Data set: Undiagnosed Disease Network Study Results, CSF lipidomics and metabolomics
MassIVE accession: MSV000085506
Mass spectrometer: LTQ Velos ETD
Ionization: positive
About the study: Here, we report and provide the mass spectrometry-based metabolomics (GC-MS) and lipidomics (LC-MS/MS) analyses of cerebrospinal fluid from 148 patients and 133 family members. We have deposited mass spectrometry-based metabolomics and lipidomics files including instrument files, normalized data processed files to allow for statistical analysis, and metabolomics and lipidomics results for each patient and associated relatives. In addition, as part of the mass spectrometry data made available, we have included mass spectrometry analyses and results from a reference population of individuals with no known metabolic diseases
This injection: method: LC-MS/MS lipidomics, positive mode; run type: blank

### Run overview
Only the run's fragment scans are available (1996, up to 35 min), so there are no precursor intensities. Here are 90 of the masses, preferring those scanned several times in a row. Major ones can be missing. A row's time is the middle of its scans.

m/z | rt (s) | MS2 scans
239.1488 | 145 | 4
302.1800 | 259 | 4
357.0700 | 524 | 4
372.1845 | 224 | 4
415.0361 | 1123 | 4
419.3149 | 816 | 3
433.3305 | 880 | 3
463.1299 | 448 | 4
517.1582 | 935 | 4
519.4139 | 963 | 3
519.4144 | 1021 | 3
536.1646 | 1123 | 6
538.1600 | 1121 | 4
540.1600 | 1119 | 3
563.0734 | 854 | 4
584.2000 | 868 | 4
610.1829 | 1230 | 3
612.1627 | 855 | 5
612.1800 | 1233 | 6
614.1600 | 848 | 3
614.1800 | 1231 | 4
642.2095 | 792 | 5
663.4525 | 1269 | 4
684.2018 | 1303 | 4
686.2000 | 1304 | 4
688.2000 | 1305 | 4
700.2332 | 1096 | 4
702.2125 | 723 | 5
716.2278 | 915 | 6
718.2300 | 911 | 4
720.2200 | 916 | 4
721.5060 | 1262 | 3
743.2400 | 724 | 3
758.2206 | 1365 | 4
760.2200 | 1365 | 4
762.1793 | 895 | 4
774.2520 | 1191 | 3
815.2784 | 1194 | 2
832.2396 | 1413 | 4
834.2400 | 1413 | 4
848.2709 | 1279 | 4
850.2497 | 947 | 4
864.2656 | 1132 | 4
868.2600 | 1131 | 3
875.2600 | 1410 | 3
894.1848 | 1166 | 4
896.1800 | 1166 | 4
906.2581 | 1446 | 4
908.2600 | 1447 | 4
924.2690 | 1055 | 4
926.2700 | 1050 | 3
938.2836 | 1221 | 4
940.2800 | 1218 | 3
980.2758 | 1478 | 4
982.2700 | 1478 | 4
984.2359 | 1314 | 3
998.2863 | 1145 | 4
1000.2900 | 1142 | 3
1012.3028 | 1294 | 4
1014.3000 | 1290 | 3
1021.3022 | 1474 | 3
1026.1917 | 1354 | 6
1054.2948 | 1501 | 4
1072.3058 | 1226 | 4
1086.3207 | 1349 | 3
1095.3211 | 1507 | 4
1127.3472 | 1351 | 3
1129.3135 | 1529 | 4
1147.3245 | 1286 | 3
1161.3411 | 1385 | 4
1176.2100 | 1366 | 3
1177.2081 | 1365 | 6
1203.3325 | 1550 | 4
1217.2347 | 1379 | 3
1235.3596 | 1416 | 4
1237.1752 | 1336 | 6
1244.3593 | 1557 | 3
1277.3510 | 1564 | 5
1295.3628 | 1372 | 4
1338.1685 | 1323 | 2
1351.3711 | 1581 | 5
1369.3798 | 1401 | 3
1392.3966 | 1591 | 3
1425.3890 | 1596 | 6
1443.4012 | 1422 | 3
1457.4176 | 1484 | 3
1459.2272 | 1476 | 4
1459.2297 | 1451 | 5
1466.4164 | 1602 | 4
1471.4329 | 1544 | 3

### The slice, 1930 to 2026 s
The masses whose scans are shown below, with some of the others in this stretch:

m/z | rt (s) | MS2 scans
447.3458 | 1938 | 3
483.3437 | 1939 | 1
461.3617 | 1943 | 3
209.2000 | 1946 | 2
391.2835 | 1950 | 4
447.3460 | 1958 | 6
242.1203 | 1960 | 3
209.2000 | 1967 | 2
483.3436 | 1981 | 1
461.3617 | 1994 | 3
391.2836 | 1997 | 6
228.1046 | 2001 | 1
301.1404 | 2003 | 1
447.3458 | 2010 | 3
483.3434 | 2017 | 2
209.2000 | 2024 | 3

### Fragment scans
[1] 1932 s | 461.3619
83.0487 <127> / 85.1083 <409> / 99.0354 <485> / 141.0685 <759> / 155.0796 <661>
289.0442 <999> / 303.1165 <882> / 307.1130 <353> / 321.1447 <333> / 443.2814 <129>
Tentative composition C29H49O4+. Another ion of the same compound would help confirm this. Some main peaks are unassigned, so the spectrum may be mixed.

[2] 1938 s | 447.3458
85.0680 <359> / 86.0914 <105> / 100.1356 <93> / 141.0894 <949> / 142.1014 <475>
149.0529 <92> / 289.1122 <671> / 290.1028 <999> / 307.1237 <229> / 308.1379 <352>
Tentative composition C28H47O4+. A better scan would help confirm this. Some main peaks are unassigned, so the spectrum may be mixed.

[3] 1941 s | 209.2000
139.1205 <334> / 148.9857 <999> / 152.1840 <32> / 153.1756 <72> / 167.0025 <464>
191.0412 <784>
Tentative composition C13H25N2+. A better scan would help confirm this. Some main peaks are unassigned, so the spectrum may be mixed.

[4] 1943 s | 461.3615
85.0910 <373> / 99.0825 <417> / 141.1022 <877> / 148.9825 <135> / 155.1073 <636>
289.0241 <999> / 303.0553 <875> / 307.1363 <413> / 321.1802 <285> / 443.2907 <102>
Tentative composition C29H49O4+. A better scan would help confirm this. Some main peaks are unassigned, so the spectrum may be mixed.

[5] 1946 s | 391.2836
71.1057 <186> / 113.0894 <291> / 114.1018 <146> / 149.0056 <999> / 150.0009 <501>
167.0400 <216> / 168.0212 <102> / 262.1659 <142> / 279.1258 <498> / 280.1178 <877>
Tentative composition C24H39O4+. A better scan would help confirm this. Some main peaks are unassigned, so the spectrum may be mixed.

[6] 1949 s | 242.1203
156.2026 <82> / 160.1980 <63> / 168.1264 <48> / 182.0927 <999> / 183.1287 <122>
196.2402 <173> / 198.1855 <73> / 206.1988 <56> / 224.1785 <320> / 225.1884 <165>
Tentative composition C12H20NO2S+. A better scan would help confirm this. Some main peaks are unassigned, so the spectrum may be mixed.

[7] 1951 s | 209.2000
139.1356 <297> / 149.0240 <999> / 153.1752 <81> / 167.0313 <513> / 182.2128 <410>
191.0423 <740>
Tentative composition C13H25N2+. A better scan would help confirm this. Some main peaks are unassigned, so the spectrum may be mixed.

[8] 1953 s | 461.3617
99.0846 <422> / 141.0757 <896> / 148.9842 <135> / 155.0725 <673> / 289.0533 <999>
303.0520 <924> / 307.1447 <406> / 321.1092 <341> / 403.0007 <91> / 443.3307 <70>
Tentative composition C29H49O4+. A better scan would help confirm this. Some main peaks are unassigned, so the spectrum may be mixed.

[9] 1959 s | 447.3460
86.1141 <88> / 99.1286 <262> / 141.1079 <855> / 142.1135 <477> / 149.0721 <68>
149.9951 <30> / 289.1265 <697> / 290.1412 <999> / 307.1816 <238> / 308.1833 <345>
Tentative composition C28H47O4+. A better scan would help confirm this. Some main peaks are unassigned, so the spectrum may be mixed.

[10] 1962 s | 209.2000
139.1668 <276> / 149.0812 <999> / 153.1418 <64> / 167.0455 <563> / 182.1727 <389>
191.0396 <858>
Likely siloxane background ion. A better scan would help confirm this. (p = 0.86)

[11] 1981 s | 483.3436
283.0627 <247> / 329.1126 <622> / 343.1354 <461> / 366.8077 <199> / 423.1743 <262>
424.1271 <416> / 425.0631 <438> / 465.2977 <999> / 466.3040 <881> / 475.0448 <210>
Tentative composition C29H48NaO4+. Another ion of the same compound would help confirm this.

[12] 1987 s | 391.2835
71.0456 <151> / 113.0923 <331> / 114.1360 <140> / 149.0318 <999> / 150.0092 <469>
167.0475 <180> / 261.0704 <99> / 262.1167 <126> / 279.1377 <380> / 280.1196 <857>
Tentative composition C24H39O4+. A better scan would help confirm this. Some main peaks are unassigned, so the spectrum may be mixed.

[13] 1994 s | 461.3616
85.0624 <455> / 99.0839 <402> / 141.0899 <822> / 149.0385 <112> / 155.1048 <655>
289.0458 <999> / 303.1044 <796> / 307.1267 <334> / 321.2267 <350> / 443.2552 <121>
Tentative composition C29H49O4+. Another ion of the same compound would help confirm this. Some main peaks are unassigned, so the spectrum may be mixed.

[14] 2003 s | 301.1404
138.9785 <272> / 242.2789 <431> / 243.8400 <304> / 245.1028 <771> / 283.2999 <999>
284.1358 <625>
Tentative composition C16H22NaO4+. A better scan would help confirm this.

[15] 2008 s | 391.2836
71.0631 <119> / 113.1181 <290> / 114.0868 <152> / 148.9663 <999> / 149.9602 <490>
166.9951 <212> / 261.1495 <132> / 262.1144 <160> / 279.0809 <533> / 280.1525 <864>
Tentative composition C24H39O4+. A better scan would help confirm this. Some main peaks are unassigned, so the spectrum may be mixed.

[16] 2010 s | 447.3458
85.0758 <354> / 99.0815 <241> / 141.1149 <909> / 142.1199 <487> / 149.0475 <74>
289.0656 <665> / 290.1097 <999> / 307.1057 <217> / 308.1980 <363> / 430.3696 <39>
Tentative composition C28H47O4+. A better scan would help confirm this. Some main peaks are unassigned, so the spectrum may be mixed.

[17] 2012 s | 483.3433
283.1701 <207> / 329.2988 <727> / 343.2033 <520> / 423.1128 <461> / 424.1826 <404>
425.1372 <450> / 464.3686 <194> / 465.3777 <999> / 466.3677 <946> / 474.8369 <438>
Tentative composition C29H48NaO4+. Another ion of the same compound would help confirm this.

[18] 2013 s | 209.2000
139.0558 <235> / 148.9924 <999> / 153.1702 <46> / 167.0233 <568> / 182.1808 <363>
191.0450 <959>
Tentative composition C13H25N2+. A better scan would help confirm this. Some main peaks are unassigned, so the spectrum may be mixed.

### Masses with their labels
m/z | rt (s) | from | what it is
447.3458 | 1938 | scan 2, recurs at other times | tentatively C28H47O4+ (the spectrum may be mixed) (perhaps background, or a peak's tail)
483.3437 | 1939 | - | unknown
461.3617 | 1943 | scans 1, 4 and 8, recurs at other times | tentatively C29H49O4+ (the spectrum may be mixed) (perhaps background, or a peak's tail)
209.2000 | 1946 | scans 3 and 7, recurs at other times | tentatively C13H25N2+ (the spectrum may be mixed) (perhaps background, or a peak's tail)
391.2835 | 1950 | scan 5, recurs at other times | tentatively C24H39O4+ (the spectrum may be mixed) (perhaps background, or a peak's tail)
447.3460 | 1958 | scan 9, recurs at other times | tentatively C28H47O4+ (the spectrum may be mixed) (perhaps background, or a peak's tail)
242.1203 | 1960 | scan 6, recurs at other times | tentatively C12H20NO2S+ (the spectrum may be mixed) (perhaps background, or a peak's tail)
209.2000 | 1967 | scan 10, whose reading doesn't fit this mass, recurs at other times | unknown (perhaps background, or a peak's tail)
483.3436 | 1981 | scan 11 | tentatively C29H48NaO4+
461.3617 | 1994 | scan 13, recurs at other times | tentatively C29H49O4+ (the spectrum may be mixed) (perhaps background, or a peak's tail)
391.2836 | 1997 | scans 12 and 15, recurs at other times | tentatively C24H39O4+ (the spectrum may be mixed) (perhaps background, or a peak's tail)
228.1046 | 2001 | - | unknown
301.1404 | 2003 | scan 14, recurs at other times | tentatively C16H22NaO4+ (perhaps background, or a peak's tail)
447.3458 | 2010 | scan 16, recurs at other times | tentatively C28H47O4+ (the spectrum may be mixed) (perhaps background, or a peak's tail)
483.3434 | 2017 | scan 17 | tentatively C29H48NaO4+
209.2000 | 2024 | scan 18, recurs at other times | tentatively C13H25N2+ (the spectrum may be mixed) (perhaps background, or a peak's tail)